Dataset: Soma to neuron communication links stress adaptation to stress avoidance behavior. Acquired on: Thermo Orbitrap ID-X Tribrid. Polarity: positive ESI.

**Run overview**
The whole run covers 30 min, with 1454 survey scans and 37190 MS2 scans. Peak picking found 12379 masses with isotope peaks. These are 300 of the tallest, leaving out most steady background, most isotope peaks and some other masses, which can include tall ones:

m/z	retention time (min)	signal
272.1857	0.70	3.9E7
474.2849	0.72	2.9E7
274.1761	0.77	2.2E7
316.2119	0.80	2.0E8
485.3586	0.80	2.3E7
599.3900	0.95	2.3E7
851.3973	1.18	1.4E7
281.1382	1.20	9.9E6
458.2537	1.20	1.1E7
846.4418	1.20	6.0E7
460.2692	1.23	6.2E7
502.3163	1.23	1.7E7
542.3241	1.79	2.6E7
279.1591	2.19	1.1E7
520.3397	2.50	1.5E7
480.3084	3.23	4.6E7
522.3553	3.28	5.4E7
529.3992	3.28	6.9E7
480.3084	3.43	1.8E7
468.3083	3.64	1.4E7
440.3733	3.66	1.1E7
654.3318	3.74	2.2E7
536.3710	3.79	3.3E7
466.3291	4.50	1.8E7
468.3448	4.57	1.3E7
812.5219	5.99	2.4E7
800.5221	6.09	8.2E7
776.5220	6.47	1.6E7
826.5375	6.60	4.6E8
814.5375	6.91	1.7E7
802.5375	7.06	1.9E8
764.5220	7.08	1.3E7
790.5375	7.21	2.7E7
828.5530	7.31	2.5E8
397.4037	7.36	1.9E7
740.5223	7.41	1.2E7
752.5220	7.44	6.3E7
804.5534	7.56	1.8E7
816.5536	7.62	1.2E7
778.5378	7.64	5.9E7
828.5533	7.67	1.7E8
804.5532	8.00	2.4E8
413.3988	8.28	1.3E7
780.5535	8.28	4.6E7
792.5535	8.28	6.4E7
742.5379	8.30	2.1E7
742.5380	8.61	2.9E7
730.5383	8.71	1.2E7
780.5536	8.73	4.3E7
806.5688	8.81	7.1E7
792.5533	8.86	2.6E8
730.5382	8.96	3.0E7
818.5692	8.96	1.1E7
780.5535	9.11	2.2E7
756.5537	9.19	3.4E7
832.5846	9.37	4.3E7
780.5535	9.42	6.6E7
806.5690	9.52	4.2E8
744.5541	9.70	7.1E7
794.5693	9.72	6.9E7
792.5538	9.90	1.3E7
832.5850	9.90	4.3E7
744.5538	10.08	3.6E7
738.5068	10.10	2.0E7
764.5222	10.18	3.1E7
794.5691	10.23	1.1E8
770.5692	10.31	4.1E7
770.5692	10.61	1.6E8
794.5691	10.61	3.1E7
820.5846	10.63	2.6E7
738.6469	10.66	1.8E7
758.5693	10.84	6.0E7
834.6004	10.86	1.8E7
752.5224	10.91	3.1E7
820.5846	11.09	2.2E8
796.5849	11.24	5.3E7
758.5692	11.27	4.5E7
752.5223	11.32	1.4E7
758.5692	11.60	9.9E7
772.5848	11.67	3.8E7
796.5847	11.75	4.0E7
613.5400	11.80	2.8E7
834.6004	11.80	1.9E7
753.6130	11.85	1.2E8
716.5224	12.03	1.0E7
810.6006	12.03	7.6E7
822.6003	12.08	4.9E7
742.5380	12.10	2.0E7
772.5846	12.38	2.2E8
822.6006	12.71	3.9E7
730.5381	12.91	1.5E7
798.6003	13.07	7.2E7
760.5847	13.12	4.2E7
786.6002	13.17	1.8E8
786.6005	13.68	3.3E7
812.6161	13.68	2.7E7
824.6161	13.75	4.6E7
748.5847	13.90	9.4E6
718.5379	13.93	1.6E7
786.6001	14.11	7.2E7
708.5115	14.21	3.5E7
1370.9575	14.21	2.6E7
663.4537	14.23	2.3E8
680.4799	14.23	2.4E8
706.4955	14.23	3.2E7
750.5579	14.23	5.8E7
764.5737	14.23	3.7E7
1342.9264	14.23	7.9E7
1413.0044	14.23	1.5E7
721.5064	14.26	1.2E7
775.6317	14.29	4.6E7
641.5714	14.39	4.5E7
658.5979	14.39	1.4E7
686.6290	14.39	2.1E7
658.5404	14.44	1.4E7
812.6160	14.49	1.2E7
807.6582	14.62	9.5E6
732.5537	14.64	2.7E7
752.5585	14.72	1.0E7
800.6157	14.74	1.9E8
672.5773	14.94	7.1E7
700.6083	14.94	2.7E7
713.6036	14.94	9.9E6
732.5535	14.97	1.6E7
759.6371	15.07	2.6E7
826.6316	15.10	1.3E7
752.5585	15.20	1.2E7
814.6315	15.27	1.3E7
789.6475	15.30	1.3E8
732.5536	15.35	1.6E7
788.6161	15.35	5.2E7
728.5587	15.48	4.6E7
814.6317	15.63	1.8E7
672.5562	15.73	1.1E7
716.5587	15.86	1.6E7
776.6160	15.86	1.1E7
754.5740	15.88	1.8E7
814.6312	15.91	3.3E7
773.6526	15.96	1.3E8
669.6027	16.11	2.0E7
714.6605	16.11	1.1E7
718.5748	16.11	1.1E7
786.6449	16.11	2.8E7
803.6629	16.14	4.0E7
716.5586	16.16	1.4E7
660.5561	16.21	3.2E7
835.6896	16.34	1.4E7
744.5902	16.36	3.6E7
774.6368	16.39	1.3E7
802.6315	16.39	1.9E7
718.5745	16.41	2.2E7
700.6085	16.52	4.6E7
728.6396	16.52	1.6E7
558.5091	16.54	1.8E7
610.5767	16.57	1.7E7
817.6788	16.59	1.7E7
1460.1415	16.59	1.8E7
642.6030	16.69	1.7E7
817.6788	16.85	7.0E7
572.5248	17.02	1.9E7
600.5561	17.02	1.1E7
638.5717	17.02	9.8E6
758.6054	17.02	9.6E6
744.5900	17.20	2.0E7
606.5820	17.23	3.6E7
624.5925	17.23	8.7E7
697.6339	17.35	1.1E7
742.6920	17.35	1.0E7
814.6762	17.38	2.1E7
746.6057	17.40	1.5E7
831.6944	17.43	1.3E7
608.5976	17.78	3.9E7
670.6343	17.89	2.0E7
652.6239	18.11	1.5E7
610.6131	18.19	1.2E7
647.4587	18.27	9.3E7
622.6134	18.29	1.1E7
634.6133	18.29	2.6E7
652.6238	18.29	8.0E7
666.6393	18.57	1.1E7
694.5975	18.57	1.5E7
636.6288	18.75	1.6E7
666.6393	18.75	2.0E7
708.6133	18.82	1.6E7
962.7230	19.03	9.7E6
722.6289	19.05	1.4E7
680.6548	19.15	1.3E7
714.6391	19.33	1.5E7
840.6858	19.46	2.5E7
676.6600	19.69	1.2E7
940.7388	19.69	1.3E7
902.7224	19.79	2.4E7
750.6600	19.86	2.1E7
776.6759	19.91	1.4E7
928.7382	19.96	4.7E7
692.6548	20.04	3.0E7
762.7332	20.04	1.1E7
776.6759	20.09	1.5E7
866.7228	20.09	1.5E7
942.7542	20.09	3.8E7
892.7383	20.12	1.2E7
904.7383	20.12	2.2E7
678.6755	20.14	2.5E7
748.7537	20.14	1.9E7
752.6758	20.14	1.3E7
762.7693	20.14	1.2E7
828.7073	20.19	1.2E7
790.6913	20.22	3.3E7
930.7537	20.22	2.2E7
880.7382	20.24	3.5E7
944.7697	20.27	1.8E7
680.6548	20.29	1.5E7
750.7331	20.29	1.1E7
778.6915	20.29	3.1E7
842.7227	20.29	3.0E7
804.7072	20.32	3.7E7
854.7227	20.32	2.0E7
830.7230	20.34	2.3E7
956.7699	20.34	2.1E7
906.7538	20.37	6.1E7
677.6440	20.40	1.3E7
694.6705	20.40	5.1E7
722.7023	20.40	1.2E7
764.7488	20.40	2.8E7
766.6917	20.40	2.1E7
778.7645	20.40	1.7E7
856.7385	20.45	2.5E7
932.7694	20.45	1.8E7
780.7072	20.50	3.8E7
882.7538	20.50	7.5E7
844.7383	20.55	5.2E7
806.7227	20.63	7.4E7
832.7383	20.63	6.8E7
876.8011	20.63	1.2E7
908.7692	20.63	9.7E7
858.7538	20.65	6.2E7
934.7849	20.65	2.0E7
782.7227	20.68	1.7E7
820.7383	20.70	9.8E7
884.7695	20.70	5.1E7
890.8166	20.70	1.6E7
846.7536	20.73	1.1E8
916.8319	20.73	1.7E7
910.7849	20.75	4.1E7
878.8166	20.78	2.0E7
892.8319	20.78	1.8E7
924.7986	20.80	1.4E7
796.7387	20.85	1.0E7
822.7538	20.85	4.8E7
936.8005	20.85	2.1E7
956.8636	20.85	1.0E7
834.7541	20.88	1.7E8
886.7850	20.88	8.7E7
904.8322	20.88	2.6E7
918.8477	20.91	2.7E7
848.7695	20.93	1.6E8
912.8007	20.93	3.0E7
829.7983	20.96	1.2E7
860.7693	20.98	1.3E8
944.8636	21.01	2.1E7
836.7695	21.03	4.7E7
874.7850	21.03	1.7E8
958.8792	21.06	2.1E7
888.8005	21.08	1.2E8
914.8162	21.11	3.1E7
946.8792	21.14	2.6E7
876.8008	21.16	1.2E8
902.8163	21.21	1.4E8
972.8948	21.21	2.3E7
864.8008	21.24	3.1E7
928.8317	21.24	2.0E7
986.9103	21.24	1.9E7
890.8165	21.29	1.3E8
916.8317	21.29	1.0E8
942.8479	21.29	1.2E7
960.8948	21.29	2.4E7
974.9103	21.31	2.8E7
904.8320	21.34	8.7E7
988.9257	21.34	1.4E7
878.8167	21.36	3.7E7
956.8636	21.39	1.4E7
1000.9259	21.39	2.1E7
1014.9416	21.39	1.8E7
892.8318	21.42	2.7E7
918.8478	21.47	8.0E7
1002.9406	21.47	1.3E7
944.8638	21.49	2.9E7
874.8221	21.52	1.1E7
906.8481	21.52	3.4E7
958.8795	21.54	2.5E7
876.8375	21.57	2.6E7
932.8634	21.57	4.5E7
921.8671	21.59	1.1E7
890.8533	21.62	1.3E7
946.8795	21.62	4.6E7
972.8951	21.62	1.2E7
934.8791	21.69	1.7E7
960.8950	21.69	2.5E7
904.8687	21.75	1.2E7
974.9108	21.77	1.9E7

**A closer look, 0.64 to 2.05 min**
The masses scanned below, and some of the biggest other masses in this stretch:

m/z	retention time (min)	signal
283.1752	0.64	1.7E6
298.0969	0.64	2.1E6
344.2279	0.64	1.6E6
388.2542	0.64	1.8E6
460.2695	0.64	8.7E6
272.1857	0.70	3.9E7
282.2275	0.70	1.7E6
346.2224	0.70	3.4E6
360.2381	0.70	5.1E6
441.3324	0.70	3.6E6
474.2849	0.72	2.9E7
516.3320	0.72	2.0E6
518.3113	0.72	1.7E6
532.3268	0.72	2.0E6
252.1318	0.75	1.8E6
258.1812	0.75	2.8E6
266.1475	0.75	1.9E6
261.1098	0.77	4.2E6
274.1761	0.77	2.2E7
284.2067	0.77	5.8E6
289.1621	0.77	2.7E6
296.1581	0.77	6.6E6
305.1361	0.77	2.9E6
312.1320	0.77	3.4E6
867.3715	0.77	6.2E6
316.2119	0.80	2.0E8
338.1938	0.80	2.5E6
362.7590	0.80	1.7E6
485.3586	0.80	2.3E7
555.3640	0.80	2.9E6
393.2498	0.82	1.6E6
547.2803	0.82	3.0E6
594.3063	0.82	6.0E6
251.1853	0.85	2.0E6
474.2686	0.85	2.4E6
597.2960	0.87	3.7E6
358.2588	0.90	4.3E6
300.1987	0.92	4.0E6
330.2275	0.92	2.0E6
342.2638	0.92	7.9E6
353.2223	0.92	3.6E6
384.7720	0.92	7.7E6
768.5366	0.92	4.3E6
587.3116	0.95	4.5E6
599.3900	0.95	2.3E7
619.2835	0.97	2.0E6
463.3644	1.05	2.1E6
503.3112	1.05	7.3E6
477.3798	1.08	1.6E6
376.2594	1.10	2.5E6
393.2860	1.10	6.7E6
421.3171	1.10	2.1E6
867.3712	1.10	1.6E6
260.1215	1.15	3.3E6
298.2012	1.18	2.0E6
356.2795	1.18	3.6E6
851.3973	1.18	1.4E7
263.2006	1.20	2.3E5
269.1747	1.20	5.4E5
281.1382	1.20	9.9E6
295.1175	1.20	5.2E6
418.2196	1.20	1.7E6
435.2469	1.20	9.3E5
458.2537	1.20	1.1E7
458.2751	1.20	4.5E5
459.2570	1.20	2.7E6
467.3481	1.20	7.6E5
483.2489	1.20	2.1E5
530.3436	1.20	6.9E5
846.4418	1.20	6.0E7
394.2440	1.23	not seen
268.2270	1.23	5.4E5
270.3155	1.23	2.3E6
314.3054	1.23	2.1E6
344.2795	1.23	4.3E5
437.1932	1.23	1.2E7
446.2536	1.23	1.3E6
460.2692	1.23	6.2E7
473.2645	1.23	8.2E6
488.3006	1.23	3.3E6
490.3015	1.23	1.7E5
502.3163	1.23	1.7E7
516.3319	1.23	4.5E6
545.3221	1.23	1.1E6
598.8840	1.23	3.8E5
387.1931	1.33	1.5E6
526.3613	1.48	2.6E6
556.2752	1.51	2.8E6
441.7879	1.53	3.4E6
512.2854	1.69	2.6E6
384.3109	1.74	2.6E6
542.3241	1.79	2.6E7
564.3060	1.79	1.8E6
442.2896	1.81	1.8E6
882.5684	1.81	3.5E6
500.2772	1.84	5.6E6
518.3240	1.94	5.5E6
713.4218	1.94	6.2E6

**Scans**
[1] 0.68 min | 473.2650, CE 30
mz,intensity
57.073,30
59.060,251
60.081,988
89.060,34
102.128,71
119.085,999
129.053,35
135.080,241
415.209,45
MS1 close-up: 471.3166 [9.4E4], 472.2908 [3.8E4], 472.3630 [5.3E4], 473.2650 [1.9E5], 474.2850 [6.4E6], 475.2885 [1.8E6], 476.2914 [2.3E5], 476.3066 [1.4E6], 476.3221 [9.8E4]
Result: Fragments with one fitting formula: 135.080 C9H11O+, 119.085 C9H11+, 102.128 C6H16N+, 60.081 C3H10N+, 59.060 C2H7N2+. Candidate ion formulas, none certain: C26H37N2O6+ 0.48. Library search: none.

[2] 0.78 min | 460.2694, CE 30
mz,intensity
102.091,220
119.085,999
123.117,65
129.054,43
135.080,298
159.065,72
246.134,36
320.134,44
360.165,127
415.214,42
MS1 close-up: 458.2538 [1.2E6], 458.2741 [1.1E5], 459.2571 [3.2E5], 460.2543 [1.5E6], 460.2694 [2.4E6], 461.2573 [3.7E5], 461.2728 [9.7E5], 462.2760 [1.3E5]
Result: Fragments with one fitting formula: 159.065 C7H11O4+, 135.080 C9H11O+, 123.117 C9H15+, 119.085 C9H11+, 102.091 C5H12NO+. Candidate ion formulas, none certain: C26H38NO6+ 0.73. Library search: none.

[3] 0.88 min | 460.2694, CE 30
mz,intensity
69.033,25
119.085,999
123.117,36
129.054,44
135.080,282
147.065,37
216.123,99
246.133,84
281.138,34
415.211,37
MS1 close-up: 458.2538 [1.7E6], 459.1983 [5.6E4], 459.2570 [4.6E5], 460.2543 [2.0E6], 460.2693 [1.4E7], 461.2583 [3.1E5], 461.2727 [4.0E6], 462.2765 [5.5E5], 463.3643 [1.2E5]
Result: Formula only (level 4): ion C26H38NO6+; adduct uncertain.

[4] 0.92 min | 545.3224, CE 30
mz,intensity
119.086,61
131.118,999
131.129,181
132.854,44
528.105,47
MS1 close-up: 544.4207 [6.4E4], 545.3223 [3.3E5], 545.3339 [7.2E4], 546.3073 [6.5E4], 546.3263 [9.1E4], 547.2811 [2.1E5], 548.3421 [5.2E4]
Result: Level 4: C29H39F3N6O | [M+H]+.

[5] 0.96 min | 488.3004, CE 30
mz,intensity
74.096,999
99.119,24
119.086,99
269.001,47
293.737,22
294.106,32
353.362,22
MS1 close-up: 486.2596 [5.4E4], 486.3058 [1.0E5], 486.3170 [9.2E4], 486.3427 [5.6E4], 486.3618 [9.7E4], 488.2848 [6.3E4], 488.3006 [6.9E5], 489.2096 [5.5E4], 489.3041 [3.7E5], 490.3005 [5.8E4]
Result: Best ion formula, uncertain: C28H42NO6+.

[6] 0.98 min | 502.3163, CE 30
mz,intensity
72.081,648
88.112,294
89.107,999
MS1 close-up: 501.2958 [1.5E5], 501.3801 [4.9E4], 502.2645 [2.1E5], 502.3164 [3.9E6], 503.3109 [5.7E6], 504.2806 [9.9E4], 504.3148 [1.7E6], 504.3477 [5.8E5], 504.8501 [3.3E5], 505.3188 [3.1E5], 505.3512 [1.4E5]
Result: Fragments with one fitting formula: 89.107 C4H13N2+, 88.112 C5H14N+, 72.081 C4H10N+. No formula scored well. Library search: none.

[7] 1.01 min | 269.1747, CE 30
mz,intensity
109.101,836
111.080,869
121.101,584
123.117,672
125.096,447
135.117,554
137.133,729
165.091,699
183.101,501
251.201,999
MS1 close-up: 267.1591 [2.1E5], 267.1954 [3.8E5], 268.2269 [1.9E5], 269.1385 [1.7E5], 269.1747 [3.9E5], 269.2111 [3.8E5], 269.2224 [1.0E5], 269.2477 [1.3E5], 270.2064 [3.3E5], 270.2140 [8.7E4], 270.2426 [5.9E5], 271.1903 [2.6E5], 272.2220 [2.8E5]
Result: Mass differences fit C5H8O4 to 137.133, C6H10O4 to 123.117. Best ion formula, uncertain: C15H25O4+. The spectrum may be mixed.

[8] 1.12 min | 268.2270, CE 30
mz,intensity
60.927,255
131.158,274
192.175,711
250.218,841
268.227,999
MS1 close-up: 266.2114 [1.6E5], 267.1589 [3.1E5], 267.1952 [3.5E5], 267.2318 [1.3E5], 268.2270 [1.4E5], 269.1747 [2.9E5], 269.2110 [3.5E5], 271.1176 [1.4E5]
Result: Best ion formula, uncertain: C16H30NO2+.

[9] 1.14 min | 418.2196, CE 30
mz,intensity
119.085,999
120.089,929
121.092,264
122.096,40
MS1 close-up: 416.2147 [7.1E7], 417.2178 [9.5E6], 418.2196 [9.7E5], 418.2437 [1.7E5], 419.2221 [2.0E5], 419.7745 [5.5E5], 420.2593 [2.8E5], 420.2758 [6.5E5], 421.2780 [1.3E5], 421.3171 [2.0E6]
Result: Fragments with one fitting formula: 119.085 C9H11+. No formula scored well. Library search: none.

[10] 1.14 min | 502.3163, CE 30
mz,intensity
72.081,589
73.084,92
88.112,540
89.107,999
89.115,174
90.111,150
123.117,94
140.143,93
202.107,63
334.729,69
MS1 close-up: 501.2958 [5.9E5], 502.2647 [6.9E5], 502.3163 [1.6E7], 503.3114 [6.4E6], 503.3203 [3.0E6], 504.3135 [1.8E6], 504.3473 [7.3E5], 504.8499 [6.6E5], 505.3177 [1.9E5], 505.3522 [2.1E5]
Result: Fragments with one fitting formula: 140.143 C9H18N+, 123.117 C9H15+, 89.107 C4H13N2+, 88.112 C5H14N+, 72.081 C4H10N+. No formula scored well. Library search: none.

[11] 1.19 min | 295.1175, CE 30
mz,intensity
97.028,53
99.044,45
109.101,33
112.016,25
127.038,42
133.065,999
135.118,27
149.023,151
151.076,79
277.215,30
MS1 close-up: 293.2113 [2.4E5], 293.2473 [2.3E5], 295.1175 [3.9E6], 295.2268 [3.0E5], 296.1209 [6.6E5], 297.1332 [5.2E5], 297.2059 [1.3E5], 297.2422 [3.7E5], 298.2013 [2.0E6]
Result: The ion is C15H19O6+.

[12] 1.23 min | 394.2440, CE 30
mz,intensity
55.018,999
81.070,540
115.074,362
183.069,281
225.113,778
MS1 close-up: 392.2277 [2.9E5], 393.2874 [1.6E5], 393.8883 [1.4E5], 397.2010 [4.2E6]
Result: Best ion formula, uncertain: C18H36NO8+. This ion alone may not settle the call.

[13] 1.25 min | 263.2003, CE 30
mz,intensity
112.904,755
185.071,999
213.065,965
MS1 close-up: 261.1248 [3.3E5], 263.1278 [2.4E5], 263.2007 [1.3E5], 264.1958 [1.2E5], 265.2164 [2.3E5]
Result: Best ion formula, uncertain: C17H27O2+. This ion alone may not settle the call. Some main peaks are unassigned, so the spectrum may be mixed. The spectrum may be mixed.

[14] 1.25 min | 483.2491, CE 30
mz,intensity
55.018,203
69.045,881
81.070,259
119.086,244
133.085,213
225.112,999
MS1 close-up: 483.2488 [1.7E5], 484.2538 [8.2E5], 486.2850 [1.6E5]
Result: Fragments with one fitting formula: 119.086 C9H11+, 81.070 C6H9+, 69.045 C3H5N2+, 55.018 C3H3O+. No formula scored well. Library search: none.

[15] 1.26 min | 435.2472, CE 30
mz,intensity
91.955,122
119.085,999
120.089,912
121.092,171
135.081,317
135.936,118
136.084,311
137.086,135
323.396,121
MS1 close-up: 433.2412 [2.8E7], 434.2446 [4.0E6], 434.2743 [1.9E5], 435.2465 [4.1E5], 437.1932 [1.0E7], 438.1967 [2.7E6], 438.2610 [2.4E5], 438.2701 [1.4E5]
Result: Fragments with one fitting formula: 135.081 C9H11O+, 119.085 C9H11+. No formula scored well. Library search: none.

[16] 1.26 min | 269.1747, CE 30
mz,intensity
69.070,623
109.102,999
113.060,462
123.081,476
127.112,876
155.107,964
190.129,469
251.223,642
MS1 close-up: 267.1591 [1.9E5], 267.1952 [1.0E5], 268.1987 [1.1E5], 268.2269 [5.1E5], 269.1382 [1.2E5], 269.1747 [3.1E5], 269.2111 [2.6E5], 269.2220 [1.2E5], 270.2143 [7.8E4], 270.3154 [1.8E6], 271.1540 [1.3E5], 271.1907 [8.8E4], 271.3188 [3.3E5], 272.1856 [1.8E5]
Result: Best ion formula, uncertain: C15H25O4+. The spectrum may be mixed.

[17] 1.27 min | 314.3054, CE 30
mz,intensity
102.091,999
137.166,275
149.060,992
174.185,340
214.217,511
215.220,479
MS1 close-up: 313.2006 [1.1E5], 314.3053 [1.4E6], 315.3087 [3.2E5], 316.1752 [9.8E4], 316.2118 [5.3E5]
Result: The ion is C19H40NO2+.

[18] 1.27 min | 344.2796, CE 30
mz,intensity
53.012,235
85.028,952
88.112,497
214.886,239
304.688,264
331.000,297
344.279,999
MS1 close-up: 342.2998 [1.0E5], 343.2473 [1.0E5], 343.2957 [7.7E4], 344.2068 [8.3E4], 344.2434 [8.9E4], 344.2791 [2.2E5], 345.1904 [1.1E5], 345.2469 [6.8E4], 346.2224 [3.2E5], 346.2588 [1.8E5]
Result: Best ion formula, uncertain: C19H38NO4+.

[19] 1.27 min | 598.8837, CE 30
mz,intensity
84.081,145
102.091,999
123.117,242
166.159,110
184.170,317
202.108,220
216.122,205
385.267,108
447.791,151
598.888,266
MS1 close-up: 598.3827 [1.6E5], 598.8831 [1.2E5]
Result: Fragments with one fitting formula: 123.117 C9H15+, 102.091 C5H12NO+, 84.081 C5H10N+. No formula scored well. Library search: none. The spectrum may be mixed.

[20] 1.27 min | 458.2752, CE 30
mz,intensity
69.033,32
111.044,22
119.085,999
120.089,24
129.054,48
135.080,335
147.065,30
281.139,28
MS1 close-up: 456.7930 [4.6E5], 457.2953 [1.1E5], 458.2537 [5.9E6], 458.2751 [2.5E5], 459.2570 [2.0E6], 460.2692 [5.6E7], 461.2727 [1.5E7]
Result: Fragments with one fitting formula: 135.080 C9H11O+, 119.085 C9H11+. Candidate ion formulas, none certain: C23H40NO8+ 0.77. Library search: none. The spectrum may be mixed.

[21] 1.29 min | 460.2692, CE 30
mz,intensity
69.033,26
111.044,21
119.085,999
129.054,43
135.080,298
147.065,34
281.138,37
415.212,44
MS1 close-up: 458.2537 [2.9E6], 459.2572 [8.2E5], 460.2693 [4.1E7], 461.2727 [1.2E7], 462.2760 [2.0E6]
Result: Precursor ion composition C26H38NO6+; no structure assigned.

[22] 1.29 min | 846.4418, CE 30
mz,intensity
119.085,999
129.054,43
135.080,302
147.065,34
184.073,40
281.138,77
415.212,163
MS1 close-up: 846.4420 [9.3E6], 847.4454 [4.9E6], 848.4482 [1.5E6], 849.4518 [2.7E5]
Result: Best ion formula, uncertain: C48H64NO12+. This ion alone may not settle the call.

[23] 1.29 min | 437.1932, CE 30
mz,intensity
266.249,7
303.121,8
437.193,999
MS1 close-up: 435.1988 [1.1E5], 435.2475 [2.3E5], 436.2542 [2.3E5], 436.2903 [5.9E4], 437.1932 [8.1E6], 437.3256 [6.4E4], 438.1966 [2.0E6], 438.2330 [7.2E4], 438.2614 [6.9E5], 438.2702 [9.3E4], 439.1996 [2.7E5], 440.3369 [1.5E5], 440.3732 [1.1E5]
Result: Best ion formula, uncertain: C24H30NaO6+. A better scan would help confirm this.

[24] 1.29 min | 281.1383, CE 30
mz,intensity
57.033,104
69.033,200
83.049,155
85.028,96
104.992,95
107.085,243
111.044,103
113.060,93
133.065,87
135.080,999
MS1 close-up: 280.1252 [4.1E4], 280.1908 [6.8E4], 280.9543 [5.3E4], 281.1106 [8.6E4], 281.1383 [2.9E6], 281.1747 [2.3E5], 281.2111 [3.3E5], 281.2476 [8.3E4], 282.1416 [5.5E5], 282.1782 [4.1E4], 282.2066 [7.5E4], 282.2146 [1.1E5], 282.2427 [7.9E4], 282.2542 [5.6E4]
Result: The ion is C15H21O5+.
Candidates for C15H22O6 [M+H-H2O]+, with the chance of each:
  Cc1ccc(C2OC(CO)C(O)C(C(O)CO)O2)cc1C, p=27%
  Cc1ccc(C2OCC(O)C(C(O)C(O)CO)O2)cc1C, p=9%
  Cc1ccc(C2OCC(O)C(C(O)C(O)CO)O2)c(C)c1, p=7%
  none of these, p=57%

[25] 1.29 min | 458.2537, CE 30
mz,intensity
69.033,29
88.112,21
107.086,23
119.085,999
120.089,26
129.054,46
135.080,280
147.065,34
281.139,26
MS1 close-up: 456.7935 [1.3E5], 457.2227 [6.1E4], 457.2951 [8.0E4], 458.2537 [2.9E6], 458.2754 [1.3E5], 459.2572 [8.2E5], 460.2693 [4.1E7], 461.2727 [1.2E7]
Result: Level 4: C26H36NO6+.

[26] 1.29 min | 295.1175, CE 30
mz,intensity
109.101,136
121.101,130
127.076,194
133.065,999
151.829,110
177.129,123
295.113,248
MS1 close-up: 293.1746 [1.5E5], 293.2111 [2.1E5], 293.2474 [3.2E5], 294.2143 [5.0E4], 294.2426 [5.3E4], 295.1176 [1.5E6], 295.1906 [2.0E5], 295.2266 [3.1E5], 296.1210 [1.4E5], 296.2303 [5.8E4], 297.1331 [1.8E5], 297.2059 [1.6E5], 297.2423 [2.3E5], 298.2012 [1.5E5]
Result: Mass differences fit C6H10O5 to 133.065. The ion is C15H19O6+. A better scan would help confirm this.

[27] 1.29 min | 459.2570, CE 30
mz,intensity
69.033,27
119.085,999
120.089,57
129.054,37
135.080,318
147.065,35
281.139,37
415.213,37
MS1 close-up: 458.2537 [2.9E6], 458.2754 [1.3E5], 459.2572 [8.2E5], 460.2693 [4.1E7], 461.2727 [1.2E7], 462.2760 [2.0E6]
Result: Fragments with one fitting formula: 135.080 C9H11O+, 119.085 C9H11+. No formula scored well. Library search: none.

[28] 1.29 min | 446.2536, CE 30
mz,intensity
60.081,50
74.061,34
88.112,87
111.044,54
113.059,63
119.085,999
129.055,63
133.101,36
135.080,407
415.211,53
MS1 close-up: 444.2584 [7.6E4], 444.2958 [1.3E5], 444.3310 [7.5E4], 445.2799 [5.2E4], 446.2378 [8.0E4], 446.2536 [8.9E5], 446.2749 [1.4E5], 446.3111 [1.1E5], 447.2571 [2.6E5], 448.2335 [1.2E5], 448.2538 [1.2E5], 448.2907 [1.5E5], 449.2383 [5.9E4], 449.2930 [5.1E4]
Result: The ion is C25H36NO6+.

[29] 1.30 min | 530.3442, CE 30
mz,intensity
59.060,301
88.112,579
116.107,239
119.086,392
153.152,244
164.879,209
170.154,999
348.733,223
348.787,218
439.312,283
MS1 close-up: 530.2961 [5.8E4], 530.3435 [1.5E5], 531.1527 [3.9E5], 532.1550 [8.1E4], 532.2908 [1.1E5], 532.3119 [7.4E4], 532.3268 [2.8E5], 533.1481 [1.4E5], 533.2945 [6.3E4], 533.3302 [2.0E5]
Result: Fragments with one fitting formula: 119.086 C9H11+, 116.107 C6H14NO+, 88.112 C5H14N+, 59.060 C2H7N2+. No formula scored well. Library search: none.

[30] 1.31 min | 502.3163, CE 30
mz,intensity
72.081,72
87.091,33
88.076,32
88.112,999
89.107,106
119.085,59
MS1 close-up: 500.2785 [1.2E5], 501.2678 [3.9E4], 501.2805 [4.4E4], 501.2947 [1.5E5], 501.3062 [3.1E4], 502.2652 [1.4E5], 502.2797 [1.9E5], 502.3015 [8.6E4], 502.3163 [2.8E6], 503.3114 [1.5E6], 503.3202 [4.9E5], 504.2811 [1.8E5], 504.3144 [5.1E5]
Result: Fragments with one fitting formula: 119.085 C9H11+, 89.107 C4H13N2+, 88.112 C5H14N+, 72.081 C4H10N+. No formula scored well. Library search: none.

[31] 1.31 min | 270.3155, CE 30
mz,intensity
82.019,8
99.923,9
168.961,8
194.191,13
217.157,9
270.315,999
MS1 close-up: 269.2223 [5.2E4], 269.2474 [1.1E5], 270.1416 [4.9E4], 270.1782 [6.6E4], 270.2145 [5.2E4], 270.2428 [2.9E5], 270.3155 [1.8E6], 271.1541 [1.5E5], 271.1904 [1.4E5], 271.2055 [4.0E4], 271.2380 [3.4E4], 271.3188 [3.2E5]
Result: Best ion formula, uncertain: C18H40N+. A better scan would help confirm this.

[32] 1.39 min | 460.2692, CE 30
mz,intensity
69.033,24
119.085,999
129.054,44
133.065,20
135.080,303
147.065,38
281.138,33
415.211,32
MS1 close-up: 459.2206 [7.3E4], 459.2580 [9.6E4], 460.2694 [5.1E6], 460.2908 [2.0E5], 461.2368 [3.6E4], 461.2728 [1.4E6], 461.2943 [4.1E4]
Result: The ion is best explained as C26H38NO6+.

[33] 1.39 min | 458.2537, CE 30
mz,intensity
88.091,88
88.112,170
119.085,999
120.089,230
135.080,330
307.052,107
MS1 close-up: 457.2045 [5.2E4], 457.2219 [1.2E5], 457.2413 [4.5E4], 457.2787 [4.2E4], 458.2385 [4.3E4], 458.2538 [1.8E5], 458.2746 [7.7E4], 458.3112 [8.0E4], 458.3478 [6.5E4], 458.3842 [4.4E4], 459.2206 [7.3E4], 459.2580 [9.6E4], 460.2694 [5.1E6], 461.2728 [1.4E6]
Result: Fragments with one fitting formula: 135.080 C9H11O+, 119.085 C9H11+, 88.112 C5H14N+. No formula scored well. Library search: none. The spectrum may be mixed.

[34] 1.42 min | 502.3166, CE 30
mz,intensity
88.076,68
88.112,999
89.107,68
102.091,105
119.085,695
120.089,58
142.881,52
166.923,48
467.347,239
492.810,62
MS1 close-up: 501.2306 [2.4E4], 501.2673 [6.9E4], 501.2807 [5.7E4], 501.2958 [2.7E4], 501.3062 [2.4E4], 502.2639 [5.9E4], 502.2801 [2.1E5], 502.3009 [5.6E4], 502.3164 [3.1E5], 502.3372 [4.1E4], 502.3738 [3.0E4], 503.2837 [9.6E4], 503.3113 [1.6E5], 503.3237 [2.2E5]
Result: Fragments with one fitting formula: 119.085 C9H11+, 102.091 C5H12NO+, 89.107 C4H13N2+, 88.112 C5H14N+, 88.076 C4H10NO+. No formula scored well. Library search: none. The spectrum may be mixed.

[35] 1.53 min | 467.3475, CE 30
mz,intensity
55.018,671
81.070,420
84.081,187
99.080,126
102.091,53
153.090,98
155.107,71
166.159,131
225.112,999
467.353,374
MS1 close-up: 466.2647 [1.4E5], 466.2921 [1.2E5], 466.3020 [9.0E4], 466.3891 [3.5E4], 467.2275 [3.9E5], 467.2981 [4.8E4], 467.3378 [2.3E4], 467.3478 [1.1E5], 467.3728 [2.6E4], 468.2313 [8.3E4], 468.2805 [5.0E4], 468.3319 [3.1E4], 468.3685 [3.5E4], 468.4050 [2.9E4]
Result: Fragments with one fitting formula: 155.107 C9H15O2+, 99.080 C6H11O+, 84.081 C5H10N+, 81.070 C6H9+, 55.018 C3H3O+. Commonly read as 84.081 (lysine or pipecolate immonium), though other structures fit. Candidate ion formulas, none certain: C26H47N2O5+ 0.92. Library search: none. The spectrum may be mixed.

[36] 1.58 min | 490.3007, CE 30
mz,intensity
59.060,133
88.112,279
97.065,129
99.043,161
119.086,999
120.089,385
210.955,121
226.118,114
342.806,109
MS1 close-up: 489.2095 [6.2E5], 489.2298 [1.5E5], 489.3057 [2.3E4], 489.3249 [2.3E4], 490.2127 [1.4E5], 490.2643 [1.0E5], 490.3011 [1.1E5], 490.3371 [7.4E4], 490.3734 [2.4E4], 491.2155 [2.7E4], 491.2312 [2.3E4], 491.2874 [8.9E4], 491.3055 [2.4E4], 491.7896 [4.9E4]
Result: Fragments with one fitting formula: 119.086 C9H11+, 88.112 C5H14N+, 59.060 C2H7N2+. No formula scored well. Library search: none. The spectrum may be mixed.

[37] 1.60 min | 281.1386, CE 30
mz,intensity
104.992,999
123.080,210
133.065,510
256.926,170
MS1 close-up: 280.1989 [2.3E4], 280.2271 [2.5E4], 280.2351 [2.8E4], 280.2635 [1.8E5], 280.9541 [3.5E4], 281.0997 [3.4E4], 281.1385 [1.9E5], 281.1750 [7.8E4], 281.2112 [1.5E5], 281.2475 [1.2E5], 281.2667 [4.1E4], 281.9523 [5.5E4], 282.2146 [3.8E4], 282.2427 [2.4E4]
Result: Best ion formula, uncertain: C15H21O5+. A better scan would help confirm this. The spectrum may be mixed.

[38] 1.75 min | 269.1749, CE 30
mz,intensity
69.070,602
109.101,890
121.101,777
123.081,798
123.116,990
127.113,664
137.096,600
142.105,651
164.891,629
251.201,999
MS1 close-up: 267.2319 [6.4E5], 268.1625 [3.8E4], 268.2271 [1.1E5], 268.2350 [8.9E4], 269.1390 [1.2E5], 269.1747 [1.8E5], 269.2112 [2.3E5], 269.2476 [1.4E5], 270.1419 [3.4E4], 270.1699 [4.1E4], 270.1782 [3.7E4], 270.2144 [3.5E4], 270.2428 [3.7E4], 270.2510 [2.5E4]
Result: Mass differences fit C6H10O4 to 123.116. The ion is C15H25O4+. A better scan would help confirm this. The spectrum may be mixed.

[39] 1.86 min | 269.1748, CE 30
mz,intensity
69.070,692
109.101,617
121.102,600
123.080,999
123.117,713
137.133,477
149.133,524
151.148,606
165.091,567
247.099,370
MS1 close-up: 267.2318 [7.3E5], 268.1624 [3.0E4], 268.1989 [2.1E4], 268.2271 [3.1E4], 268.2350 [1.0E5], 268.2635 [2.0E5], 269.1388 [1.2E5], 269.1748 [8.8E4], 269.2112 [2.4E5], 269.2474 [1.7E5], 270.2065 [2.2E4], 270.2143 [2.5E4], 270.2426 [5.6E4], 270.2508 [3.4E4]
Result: Likely formula C15H24O4 ([M+H]+, ion C15H25O4+).

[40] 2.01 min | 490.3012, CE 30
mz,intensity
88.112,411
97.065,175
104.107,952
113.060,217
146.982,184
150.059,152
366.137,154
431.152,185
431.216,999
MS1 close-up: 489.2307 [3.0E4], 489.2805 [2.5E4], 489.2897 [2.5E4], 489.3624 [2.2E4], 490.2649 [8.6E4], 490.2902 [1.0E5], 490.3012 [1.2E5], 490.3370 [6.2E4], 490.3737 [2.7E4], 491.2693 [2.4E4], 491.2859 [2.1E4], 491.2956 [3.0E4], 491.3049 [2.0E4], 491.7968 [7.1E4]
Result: Fragments with one fitting formula: 104.107 C5H14NO+, 97.065 C6H9O+, 88.112 C5H14N+. Commonly read as 104.107 (choline), though other structures fit. No formula scored well. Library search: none. The spectrum may be mixed.

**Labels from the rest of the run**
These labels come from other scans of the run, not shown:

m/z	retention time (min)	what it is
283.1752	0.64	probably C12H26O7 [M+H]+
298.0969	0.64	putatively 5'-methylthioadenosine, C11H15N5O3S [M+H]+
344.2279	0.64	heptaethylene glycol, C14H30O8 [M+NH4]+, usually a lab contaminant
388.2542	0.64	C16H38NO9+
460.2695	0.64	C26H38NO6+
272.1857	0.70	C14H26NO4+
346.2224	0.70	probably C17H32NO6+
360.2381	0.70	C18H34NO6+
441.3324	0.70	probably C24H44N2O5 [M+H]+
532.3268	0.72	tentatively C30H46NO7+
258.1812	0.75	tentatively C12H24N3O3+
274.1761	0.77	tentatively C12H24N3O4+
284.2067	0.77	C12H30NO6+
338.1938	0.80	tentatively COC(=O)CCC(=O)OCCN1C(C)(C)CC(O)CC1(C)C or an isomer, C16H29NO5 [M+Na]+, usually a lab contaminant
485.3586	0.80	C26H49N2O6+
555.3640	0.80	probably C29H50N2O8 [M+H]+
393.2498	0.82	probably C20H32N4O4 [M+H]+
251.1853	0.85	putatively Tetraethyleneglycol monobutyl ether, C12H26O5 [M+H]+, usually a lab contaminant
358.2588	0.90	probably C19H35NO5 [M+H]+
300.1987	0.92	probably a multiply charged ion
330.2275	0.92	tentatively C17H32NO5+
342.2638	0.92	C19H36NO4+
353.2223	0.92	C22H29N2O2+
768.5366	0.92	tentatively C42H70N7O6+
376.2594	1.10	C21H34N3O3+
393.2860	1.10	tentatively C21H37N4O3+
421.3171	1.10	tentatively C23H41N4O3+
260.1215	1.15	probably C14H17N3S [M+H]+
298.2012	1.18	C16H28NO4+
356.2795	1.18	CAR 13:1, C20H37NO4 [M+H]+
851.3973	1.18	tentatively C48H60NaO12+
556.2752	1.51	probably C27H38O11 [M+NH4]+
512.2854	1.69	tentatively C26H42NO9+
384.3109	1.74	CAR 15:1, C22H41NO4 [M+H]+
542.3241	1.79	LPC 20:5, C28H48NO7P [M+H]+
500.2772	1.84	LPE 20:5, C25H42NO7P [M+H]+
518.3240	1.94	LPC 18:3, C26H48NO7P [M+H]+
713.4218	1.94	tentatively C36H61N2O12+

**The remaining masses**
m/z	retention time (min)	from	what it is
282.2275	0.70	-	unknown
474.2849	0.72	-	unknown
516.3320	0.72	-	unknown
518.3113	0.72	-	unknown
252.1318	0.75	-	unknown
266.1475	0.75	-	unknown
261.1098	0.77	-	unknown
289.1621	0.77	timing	probably [M+Na]+ of the molecule that gives 284.2067 (C12H26O6)
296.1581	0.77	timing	probably [M+Na]+ of the molecule that gives 274.1761 (tentatively C12H23N3O4)
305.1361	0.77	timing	probably [M+K]+ of the molecule that gives 284.2067 (C12H26O6)
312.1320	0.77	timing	probably [M+K]+ of the molecule that gives 274.1761 (tentatively C12H23N3O4)
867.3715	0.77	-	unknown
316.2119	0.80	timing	probably [M+H]+ of the molecule that gives 338.1938 (tentatively COC(=O)CCC(=O)OCCN1C(C)(C)CC(O)CC1(C)C or an isomer), usually a lab contaminant
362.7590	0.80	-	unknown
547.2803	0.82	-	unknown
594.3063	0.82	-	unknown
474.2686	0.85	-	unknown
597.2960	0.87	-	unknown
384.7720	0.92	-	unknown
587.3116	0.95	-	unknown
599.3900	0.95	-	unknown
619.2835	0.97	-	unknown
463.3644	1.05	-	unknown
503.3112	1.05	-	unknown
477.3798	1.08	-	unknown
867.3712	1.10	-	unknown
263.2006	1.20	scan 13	tentatively C17H27O2+ (the spectrum may be mixed)
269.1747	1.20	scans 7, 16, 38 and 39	probably C15H24O4 [M+H]+
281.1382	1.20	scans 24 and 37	C15H21O5+
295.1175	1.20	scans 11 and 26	C15H19O6+
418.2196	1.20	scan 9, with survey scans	probably an isotope peak of 415.2115
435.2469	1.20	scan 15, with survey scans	probably an isotope peak of 432.2379
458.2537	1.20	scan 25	C26H36NO6+
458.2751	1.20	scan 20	unknown
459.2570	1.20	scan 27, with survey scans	probably an isotope peak of 458.2537
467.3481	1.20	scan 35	unknown
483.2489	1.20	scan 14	unknown
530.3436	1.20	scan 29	unknown
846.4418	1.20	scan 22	tentatively C48H64NO12+
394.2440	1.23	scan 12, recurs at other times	tentatively C18H36NO8+ (not in the survey scan, so doubtful) (perhaps background, or a peak's tail)
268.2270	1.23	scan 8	tentatively C16H30NO2+
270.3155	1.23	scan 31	tentatively C18H40N+
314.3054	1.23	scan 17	C19H40NO2+
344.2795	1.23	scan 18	tentatively C19H38NO4+
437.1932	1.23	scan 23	tentatively C24H30NaO6+
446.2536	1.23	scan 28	C25H36NO6+
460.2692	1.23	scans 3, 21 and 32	C26H38NO6+
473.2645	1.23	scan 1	unknown
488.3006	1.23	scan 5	tentatively C28H42NO6+
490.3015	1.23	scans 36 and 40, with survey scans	probably an isotope peak of 488.3006
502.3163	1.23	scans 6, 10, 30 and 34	unknown
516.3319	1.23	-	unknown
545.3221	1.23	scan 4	probably C29H39F3N6O [M+H]+
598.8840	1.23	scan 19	unknown
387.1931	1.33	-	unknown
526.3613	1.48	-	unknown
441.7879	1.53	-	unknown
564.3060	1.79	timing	probably [M+Na]+ of the molecule that gives 542.3241 (LPC 20:5)
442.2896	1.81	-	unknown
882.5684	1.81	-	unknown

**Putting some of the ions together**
- At 0.77 min, 3 masses probably come from one molecule, C12H23N3O4: 274.1761 [M+H]+, 296.1581 [M+Na]+ and 312.1320 [M+K]+.
- At 0.77 min, 3 masses probably come from one molecule, C12H26O6: 284.2067 [M+NH4]+, 289.1621 [M+Na]+ and 305.1361 [M+K]+.
- At 0.80 min, 2 masses probably come from one molecule, tentatively COC(=O)CCC(=O)OCCN1C(C)(C)CC(O)CC1(C)C or an isomer (C16H29NO5), usually a lab contaminant: 338.1938 [M+Na]+ and 316.2119 [M+H]+.
- At 1.79 min, 2 masses probably come from one molecule, LPC 20:5 (C28H48NO7P): 542.3241 [M+H]+ and 564.3060 [M+Na]+.